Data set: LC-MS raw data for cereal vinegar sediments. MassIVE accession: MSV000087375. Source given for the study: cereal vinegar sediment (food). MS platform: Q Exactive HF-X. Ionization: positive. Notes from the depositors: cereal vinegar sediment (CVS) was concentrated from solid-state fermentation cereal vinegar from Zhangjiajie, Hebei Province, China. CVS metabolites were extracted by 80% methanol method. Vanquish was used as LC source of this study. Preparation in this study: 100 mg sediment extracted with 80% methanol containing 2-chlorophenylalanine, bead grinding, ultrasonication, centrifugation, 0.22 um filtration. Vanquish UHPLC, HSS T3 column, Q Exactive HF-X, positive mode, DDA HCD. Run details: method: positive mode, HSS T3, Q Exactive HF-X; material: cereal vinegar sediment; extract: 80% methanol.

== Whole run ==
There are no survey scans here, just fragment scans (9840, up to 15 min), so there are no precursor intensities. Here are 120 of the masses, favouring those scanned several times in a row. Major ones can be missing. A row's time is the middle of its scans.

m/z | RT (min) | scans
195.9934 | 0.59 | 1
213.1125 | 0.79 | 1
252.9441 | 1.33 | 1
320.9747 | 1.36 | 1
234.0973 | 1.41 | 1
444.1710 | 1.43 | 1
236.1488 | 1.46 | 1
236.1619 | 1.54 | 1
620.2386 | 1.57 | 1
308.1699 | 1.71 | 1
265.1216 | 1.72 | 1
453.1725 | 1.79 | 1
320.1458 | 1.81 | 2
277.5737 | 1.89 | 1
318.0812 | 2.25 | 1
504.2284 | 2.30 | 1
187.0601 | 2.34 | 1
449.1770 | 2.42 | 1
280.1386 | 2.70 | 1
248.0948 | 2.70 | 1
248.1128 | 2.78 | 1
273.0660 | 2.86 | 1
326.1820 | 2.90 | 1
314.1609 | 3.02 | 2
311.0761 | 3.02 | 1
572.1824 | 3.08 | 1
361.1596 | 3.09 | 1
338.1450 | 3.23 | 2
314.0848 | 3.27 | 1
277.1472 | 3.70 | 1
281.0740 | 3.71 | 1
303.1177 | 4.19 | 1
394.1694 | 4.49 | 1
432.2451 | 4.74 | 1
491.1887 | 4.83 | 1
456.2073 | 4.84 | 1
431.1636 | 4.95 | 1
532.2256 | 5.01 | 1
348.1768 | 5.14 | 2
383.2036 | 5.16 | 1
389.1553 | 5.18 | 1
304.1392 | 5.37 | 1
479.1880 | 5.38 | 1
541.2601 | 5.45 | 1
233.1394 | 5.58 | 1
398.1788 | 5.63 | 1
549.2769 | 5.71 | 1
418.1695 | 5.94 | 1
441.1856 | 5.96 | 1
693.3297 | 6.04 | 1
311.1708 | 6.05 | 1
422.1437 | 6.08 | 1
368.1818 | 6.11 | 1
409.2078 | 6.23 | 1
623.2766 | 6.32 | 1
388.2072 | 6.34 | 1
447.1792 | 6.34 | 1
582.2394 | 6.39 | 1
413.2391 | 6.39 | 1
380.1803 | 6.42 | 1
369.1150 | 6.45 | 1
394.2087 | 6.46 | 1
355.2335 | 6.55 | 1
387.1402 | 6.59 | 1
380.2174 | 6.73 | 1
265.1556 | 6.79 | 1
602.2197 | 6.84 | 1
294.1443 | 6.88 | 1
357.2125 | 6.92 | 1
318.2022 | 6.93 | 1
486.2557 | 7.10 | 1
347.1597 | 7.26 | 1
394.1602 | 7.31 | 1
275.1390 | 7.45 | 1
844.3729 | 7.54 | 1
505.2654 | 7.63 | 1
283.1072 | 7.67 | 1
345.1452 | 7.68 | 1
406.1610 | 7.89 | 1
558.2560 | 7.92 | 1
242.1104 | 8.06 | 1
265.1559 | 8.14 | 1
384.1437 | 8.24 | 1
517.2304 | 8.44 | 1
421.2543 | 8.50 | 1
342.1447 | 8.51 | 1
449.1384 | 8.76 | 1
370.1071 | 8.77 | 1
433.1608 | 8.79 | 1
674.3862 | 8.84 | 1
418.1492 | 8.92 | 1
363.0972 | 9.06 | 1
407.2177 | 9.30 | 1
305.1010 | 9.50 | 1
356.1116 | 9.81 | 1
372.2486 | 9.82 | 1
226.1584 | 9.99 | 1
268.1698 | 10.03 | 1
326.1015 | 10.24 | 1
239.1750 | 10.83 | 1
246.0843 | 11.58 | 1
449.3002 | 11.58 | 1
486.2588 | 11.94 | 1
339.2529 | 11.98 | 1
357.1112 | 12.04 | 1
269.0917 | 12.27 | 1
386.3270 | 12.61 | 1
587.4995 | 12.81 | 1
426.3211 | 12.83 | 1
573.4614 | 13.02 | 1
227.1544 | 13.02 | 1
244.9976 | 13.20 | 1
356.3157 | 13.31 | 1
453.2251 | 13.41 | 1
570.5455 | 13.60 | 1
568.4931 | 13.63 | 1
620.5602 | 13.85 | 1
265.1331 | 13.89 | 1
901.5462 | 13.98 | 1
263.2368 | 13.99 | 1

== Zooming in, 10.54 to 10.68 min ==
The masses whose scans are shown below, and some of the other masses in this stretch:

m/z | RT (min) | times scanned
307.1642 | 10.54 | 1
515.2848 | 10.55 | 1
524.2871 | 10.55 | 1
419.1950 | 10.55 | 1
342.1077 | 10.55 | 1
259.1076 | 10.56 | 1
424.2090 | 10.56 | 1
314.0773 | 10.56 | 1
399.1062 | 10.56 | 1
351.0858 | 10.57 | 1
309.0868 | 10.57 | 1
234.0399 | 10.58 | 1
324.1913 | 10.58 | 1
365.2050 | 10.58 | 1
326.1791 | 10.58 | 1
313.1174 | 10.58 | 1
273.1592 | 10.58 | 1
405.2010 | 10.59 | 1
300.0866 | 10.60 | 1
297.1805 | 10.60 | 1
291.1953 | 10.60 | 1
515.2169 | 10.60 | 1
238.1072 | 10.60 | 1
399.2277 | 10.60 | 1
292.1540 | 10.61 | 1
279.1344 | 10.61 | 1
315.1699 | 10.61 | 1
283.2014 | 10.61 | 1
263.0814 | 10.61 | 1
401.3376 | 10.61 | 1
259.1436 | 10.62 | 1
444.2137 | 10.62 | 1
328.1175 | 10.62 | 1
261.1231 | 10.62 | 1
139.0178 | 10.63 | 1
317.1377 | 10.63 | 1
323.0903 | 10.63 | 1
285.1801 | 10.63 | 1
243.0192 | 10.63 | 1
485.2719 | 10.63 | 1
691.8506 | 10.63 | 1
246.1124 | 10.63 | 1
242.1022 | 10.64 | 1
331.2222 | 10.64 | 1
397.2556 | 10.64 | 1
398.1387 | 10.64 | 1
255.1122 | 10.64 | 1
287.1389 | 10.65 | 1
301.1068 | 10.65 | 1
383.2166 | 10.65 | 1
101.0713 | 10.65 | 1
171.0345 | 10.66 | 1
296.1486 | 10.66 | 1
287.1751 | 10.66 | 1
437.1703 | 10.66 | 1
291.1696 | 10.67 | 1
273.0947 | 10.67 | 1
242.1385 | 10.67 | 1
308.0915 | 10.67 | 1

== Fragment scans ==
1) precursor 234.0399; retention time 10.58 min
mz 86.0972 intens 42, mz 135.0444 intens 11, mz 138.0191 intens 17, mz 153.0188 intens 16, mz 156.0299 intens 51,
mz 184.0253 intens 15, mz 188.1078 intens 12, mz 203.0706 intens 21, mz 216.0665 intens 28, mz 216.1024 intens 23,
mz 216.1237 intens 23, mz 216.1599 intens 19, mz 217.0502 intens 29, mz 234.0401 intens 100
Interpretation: Likely formula C11H7NO5 ([M+H]+, ion C11H8NO5+).

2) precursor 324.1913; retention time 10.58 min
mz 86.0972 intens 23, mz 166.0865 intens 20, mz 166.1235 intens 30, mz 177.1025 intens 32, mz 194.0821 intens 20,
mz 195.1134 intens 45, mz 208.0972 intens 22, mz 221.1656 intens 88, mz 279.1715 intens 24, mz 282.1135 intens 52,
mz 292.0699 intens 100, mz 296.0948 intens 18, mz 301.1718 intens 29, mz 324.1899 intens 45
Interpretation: Neutral losses: CH3NO to 279.1715. Low-mass fragments fit 166.1235 C10H16NO+, 86.0972 C5H12N+. Commonly read as 86.0972 (leucine or isoleucine immonium), though other structures fit. No confident formula. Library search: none.

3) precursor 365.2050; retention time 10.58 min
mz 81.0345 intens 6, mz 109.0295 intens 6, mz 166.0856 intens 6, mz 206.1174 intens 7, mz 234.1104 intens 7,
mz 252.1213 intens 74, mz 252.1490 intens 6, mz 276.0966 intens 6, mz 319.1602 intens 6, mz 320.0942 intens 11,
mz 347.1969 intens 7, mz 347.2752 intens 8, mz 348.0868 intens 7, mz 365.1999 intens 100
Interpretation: No confident formula. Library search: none.

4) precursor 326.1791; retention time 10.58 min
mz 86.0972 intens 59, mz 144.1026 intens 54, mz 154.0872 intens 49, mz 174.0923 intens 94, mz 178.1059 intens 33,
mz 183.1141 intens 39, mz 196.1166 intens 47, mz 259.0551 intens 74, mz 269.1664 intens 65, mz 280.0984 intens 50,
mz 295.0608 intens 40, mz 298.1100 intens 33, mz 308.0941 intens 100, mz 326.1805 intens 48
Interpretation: Low-mass fragments fit 154.0872 C8H12NO2+, 144.1026 C7H14NO2+, 86.0972 C5H12N+. Commonly read as 86.0972 (leucine or isoleucine immonium), though other structures fit. No confident formula. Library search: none.

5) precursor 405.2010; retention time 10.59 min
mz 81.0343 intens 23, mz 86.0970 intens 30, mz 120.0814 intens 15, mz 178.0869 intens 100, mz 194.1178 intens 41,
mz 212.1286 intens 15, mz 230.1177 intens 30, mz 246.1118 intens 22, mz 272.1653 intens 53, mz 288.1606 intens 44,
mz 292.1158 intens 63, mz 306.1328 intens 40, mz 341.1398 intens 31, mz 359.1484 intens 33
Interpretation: Low-mass fragments fit 120.0814 C8H10N+, 86.0970 C5H12N+, 81.0343 C5H5O+. Commonly read as 120.0814 (phenylalanine immonium), 86.0970 (leucine or isoleucine immonium), though other structures fit. No confident formula. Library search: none.

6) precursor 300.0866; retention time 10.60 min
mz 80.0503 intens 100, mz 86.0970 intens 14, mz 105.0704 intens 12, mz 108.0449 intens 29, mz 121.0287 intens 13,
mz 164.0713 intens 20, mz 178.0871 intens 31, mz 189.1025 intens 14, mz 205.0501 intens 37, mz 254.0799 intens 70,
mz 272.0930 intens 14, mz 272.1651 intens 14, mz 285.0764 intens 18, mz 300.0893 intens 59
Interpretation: Likely calcium adduct ion: CaC10H18N3O5+.

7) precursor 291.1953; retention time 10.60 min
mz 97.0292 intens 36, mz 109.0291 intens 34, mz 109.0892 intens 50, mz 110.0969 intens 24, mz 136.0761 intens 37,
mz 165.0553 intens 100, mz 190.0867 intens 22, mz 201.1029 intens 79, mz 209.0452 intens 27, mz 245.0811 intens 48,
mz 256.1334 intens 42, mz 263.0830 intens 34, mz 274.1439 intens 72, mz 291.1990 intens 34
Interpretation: Best ion formula, uncertain: C18H27O3+. This scan alone may not settle the call. Much of the strong signal is not assigned to this ion.

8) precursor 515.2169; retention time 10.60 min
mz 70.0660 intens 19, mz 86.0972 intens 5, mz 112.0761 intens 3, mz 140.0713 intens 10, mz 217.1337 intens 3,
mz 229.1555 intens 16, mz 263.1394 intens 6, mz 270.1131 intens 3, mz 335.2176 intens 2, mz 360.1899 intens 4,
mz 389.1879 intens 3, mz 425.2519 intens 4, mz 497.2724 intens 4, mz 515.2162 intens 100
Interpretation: Low-mass fragments fit 140.0713 C7H10NO2+, 112.0761 C6H10NO+, 86.0972 C5H12N+. Commonly read as 86.0972 (leucine or isoleucine immonium), though other structures fit. No confident formula. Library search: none.

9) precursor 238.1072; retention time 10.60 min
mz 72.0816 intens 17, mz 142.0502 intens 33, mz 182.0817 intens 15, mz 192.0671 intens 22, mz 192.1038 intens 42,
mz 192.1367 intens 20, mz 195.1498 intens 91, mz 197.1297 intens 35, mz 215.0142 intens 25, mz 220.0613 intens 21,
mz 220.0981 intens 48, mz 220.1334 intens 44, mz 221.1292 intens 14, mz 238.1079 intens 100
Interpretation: Best ion formula, uncertain: C12H16NO4+.

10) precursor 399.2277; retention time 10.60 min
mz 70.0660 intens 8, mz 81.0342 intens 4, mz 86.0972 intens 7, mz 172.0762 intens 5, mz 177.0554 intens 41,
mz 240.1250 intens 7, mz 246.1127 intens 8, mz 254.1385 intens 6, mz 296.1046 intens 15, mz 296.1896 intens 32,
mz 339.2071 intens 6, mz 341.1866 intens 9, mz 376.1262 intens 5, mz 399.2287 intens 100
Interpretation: Low-mass fragments fit 86.0972 C5H12N+, 81.0342 C5H5O+. Commonly read as 86.0972 (leucine or isoleucine immonium), though other structures fit. No confident formula. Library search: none.

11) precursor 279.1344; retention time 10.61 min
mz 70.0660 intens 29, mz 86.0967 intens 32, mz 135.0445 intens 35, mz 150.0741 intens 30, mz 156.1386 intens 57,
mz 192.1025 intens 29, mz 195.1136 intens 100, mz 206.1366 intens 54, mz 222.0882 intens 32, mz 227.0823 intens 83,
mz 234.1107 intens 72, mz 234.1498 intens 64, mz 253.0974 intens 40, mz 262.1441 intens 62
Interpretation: Best ion formula, uncertain: C14H19N2O4+. This scan alone may not settle the call.

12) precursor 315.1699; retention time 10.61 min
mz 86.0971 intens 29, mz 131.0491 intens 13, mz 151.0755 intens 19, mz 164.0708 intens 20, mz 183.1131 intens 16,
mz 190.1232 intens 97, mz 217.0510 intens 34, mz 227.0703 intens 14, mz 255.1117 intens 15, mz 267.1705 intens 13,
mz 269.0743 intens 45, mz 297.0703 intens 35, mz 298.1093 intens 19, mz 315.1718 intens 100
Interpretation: Composition C18H23N2O3+; not identified further. This scan alone may not settle the call.
Fragment ions: m/z 315.1718 precursor; m/z 227.0703 C14H11O3+ (loss of C4H12N2); m/z 190.1232 C12H16NO+; m/z 183.1131 C9H15N2O2+; m/z 164.0708 C9H10NO2+; m/z 151.0755 C9H11O2+; m/z 131.0491 C9H7O+; m/z 86.0971 C5H12N+

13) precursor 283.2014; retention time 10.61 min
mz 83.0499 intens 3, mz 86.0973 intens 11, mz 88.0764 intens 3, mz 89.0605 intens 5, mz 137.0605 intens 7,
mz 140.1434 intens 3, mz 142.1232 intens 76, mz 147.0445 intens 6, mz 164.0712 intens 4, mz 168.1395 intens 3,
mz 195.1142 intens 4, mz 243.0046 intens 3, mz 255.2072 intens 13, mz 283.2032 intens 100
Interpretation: Likely formula C15H26N2O3 ([M+H]+, ion C15H27N2O3+). Class: Carboxylic acids and derivatives.
Candidates for C15H26N2O3 [M+H]+, with the chance of each: CCC(C)C1NC(=O)C(C(C)C)N(C2CCOC2)C1=O, p=20%; CC(C)CC1NC(=O)C(C(C)C)N(C2CCOC2)C1=O, p=5%; CC(C)C1C(=O)NC(C(C)(C)C)C(=O)N1C1CCOC1, p=3%; something else, p=72%
Fragment ions: m/z 283.2032 precursor; m/z 255.2072 C14H27N2O2+ (loss of CO); m/z 195.1142 C10H15N2O2+ (loss of C5H12O); m/z 147.0445 C9H7O2+; m/z 142.1232 C8H16NO+; m/z 137.0605 C8H9O2+; m/z 86.0973 C5H12N+

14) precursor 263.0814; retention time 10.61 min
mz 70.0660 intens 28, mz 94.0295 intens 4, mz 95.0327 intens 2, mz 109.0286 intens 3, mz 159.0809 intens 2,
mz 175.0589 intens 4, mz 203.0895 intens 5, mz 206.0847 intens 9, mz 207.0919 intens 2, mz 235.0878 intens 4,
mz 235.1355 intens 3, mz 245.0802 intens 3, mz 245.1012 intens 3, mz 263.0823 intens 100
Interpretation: Neutral losses: CO to 235.0878. Ranked ion formulas (unconfirmed): C16H11N2O2+ 0.72. Under C16H11N2O2+: fragments: 235.0878 C15H11N2O+, 207.0919 C14H11N2+, 109.0286 C6H5O2+, 94.0295 C5H4NO+. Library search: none.

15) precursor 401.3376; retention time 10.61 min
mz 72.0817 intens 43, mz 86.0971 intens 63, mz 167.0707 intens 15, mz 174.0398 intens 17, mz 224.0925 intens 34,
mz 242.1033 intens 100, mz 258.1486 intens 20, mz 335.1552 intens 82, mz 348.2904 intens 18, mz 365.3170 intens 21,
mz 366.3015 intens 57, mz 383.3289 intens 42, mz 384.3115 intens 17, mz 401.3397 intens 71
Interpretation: Likely formula C22H44N2O4 ([M+H]+, ion C22H45N2O4+).
Fragment ions: m/z 401.3397 precursor; m/z 384.3115 C22H42NO4+ (loss of NH3); m/z 383.3289 C22H43N2O3+ (loss of H2O); m/z 366.3015 C22H40NO3+ (loss of H2O + NH3); m/z 365.3170 C22H41N2O2+ (loss of 2 H2O); m/z 348.2904 C22H38NO2+ (loss of 2 H2O + NH3); m/z 167.0707 C9H11O3+; m/z 86.0971 C5H12N+; m/z 72.0817 C4H10N+

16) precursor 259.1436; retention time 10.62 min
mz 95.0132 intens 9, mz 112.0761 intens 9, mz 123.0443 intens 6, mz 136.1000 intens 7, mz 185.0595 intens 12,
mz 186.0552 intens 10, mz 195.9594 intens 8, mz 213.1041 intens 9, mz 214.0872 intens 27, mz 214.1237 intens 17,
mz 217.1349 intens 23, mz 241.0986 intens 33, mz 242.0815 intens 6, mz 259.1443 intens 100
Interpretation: Neutral losses: C2H2O to 217.1349, CH3NO to 214.1237, C2H7N to 214.0872. Low-mass fragments fit 123.0443 C7H7O2+, 112.0761 C6H10NO+, 95.0132 C5H3O2+. No confident formula. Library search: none.

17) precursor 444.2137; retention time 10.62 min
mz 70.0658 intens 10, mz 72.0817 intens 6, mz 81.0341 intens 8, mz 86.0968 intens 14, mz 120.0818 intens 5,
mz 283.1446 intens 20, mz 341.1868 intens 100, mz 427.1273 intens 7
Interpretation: Low-mass fragments fit 86.0968 C5H12N+, 81.0341 C5H5O+, 70.0658 C4H8N+. No confident formula. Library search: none.

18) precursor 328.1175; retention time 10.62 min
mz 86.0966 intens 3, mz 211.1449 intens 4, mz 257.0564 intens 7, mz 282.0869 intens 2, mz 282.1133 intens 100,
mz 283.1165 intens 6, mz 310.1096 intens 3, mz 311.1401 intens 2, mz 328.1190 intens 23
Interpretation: Best ion formula, uncertain: C18H18NO5+.
Fragment ions: m/z 328.1190 precursor; m/z 282.1133 C17H16NO3+ (loss of CH2O2)

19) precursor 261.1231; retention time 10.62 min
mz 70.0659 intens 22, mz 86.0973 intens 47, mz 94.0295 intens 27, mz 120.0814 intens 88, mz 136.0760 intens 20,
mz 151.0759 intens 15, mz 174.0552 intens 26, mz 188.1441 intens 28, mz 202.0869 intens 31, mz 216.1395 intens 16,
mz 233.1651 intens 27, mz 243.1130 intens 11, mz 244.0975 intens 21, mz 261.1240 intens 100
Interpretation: Composition C14H17N2O3+; not identified further. Class: Carboxylic acids and derivatives. This scan alone may not settle the call.
Fragment ions: m/z 261.1240 precursor; m/z 244.0975 C14H14NO3+ (loss of NH3); m/z 243.1130 C14H15N2O2+ (loss of H2O); m/z 202.0869 C12H12NO2+ (loss of C2H5NO); m/z 174.0552 C10H8NO2+ (loss of C4H9NO); m/z 151.0759 C9H11O2+; m/z 136.0760 C8H10NO+; m/z 120.0814 C8H10N+; m/z 94.0295 C5H4NO+; m/z 86.0973 C5H12N+; m/z 70.0659 C4H8N+

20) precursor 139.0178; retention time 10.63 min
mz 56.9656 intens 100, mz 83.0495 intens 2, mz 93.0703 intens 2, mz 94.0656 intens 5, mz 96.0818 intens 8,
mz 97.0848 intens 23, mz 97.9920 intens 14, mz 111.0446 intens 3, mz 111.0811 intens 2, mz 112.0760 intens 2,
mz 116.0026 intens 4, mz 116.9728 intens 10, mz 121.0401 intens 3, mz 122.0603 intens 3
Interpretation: Likely calcium adduct ion: CaC4H7N2O+.

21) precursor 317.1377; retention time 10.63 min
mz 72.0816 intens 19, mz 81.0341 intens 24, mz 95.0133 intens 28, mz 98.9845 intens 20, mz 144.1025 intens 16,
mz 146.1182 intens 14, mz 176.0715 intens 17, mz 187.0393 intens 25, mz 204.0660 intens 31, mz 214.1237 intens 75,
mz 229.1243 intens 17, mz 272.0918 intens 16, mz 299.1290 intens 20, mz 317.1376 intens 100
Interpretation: Neutral losses: H2O to 299.1290. Low-mass fragments fit 146.1182 C7H16NO2+, 144.1025 C7H14NO2+, 95.0133 C5H3O2+, 81.0341 C5H5O+, 72.0816 C4H10N+. Ranked ion formulas (unconfirmed): C12H22N4O4P+ 0.36. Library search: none.

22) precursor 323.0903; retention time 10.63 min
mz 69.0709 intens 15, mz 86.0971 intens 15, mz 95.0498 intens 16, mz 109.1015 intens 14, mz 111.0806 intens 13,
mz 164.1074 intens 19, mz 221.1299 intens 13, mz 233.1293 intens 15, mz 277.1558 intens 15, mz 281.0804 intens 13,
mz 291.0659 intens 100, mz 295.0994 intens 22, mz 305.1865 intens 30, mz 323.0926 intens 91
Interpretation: Neutral losses: CH4O to 291.0659, C2H2O to 281.0804. Low-mass fragments fit 164.1074 C10H14NO+, 111.0806 C7H11O+, 109.1015 C8H13+, 95.0498 C6H7O+, 86.0971 C5H12N+. Commonly read as 86.0971 (leucine or isoleucine immonium), though other structures fit. No confident formula. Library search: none.

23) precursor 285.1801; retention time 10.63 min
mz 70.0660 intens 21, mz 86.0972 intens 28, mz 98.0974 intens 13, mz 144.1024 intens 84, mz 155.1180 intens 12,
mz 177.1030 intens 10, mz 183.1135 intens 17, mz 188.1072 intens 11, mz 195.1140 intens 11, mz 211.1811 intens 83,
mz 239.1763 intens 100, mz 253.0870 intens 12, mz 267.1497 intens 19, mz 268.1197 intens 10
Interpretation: Likely formula C14H24N2O4 ([M+H]+, ion C14H25N2O4+). Class: Carboxylic acids and derivatives.
Fragment ions: m/z 239.1763 C13H23N2O2+ (loss of CH2O2); m/z 211.1811 C12H23N2O+ (loss of C2H2O3); m/z 195.1140 C10H15N2O2+ (loss of C4H10O2); m/z 188.1072 C12H14NO+; m/z 183.1135 C9H15N2O2+; m/z 155.1180 C8H15N2O+; m/z 144.1024 C7H14NO2+; m/z 98.0974 C6H12N+; m/z 86.0972 C5H12N+; m/z 70.0660 C4H8N+

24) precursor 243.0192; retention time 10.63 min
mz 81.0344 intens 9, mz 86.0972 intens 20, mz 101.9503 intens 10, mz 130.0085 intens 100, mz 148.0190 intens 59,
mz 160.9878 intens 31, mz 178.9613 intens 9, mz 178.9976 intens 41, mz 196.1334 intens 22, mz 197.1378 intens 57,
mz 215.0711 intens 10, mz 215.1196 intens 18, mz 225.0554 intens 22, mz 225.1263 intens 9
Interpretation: No confident formula. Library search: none.

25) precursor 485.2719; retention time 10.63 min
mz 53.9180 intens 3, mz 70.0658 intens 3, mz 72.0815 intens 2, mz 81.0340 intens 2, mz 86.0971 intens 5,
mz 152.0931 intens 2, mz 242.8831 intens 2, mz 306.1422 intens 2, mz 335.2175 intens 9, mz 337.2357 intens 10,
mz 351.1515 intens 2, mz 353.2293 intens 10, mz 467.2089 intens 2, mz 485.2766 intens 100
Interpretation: Low-mass fragments fit 86.0971 C5H12N+, 81.0340 C5H5O+, 72.0815 C4H10N+, 70.0658 C4H8N+. Commonly read as 86.0971 (leucine or isoleucine immonium), 70.0658 (proline immonium), though other structures fit. No confident formula. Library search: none.

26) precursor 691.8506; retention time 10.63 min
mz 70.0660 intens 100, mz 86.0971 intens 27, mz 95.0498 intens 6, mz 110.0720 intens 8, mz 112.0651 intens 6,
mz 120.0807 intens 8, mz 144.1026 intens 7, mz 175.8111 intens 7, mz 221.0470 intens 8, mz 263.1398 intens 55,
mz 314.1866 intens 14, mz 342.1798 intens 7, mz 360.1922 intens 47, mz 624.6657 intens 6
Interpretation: Low-mass fragments fit 144.1026 C7H14NO2+, 110.0720 C5H8N3+, 95.0498 C6H7O+, 86.0971 C5H12N+, 70.0660 C4H8N+. Commonly read as 86.0971 (leucine or isoleucine immonium), 70.0660 (proline immonium), though other structures fit. No confident formula. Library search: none.

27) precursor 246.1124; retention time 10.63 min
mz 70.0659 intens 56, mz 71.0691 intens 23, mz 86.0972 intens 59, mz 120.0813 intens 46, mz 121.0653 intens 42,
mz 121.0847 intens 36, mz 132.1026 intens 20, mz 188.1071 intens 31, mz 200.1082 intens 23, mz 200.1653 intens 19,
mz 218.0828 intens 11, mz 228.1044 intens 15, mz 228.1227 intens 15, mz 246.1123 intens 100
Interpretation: Composition C14H16NO3+; not identified further.
Fragment ions: m/z 246.1123 precursor; m/z 218.0828 C12H12NO3+ (loss of C2H4); m/z 200.1082 C13H14NO+ (loss of CH2O2); m/z 188.1071 C12H14NO+ (loss of C2H2O2); m/z 121.0653 C8H9O+; m/z 120.0813 C8H10N+; m/z 70.0659 C4H8N+

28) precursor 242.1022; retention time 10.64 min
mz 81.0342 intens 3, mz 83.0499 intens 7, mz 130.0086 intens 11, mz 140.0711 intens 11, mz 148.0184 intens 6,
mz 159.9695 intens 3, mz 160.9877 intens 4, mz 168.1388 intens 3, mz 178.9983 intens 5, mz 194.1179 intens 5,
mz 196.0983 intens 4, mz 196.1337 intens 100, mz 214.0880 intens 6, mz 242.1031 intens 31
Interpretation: Best ion formula, uncertain: C11H16NO5+.

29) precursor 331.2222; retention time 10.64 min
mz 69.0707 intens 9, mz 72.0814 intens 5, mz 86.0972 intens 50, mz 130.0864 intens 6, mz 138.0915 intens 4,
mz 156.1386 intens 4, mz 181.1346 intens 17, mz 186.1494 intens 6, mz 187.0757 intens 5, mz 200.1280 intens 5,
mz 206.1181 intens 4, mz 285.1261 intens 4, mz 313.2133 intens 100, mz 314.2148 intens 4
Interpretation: Likely formula C16H30N2O5 ([M+H]+, ion C16H31N2O5+).
Fragment ions: m/z 313.2133 C16H29N2O4+ (loss of H2O); m/z 186.1494 C10H20NO2+; m/z 181.1346 C10H17N2O+; m/z 138.0915 C8H12NO+; m/z 130.0864 C6H12NO2+; m/z 86.0972 C5H12N+; m/z 72.0814 C4H10N+; m/z 69.0707 C5H9+

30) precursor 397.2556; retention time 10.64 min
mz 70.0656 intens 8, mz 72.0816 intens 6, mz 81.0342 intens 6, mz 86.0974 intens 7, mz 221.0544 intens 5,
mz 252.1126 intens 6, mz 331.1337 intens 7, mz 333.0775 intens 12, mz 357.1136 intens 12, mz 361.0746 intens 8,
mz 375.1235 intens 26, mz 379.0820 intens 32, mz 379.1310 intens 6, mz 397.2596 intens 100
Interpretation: Low-mass fragments fit 81.0342 C5H5O+, 72.0816 C4H10N+, 70.0656 C4H8N+. Commonly read as 70.0656 (proline immonium), though other structures fit. No confident formula. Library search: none.

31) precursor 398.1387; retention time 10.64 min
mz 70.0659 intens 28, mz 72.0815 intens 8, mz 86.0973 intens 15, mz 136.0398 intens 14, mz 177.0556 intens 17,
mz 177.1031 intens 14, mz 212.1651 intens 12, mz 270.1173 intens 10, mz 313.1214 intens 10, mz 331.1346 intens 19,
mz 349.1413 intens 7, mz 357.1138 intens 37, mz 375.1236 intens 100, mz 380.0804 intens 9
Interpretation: Low-mass fragments fit 86.0973 C5H12N+, 72.0815 C4H10N+, 70.0659 C4H8N+. Commonly read as 86.0973 (leucine or isoleucine immonium), 70.0659 (proline immonium), though other structures fit. No confident formula. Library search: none.

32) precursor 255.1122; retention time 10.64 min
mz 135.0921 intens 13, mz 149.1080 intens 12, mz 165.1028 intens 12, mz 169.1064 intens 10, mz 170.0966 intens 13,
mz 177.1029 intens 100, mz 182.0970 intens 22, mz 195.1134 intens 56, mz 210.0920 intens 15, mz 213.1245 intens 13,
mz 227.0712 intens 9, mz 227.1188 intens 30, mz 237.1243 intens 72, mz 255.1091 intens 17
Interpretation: Neutral losses: CO to 227.1188, CH3NO to 210.0920. Low-mass fragments fit 165.1028 C9H13N2O+, 149.1080 C9H13N2+, 135.0921 C8H11N2+. No confident formula. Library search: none.

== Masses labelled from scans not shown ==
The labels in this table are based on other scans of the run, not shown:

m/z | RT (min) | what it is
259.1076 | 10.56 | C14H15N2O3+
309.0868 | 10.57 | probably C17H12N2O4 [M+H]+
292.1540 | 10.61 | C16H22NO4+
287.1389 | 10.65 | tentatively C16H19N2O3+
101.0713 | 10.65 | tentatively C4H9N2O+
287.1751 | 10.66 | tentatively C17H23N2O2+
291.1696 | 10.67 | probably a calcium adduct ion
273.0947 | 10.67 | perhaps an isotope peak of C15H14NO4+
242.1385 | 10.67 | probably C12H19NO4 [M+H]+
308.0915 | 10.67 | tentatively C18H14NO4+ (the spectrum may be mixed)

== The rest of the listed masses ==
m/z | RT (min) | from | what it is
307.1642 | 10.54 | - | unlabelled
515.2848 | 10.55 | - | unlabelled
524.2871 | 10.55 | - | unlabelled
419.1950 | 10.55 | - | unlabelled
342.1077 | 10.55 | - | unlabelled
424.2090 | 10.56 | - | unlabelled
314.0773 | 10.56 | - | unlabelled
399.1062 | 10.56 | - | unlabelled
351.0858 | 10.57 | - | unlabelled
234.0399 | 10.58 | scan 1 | probably C11H7NO5 [M+H]+
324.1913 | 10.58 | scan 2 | unlabelled
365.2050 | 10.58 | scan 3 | unlabelled
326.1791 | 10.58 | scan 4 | unlabelled
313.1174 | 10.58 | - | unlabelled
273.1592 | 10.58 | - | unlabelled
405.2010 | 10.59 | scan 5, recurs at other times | unlabelled (perhaps background, or a peak's tail)
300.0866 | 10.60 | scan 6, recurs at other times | probably a calcium adduct ion (perhaps background, or a peak's tail)
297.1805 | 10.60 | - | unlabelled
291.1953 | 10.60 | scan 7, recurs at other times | tentatively C18H27O3+ (the spectrum may be mixed) (perhaps background, or a peak's tail)
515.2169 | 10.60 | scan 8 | unlabelled
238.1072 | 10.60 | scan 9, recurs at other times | tentatively C12H16NO4+ (perhaps background, or a peak's tail)
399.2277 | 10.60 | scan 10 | unlabelled
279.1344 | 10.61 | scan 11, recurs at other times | tentatively C14H19N2O4+ (perhaps background, or a peak's tail)
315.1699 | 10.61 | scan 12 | probably C18H23N2O3+
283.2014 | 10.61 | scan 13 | probably C15H26N2O3 [M+H]+
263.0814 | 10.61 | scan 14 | unlabelled
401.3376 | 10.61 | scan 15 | probably C22H44N2O4 [M+H]+
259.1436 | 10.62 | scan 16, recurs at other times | unlabelled (perhaps background, or a peak's tail)
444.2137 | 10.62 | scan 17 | unlabelled
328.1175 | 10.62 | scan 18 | tentatively C18H18NO5+
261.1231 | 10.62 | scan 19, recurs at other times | probably C14H17N2O3+ (perhaps background, or a peak's tail)
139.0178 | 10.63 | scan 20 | probably a calcium adduct ion
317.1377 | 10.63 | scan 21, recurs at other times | unlabelled (perhaps background, or a peak's tail)
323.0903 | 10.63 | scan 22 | unlabelled
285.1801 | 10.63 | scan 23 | probably C14H24N2O4 [M+H]+
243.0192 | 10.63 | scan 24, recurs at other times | unlabelled (perhaps background, or a peak's tail)
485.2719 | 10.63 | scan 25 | unlabelled
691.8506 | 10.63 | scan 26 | unlabelled
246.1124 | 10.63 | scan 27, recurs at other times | C14H16NO3+ (perhaps background, or a peak's tail)
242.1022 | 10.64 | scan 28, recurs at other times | tentatively C11H16NO5+ (perhaps background, or a peak's tail)
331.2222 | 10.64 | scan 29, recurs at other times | probably C16H30N2O5 [M+H]+ (perhaps background, or a peak's tail)
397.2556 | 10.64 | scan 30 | unlabelled
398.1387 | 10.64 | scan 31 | unlabelled
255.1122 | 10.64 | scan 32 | unlabelled
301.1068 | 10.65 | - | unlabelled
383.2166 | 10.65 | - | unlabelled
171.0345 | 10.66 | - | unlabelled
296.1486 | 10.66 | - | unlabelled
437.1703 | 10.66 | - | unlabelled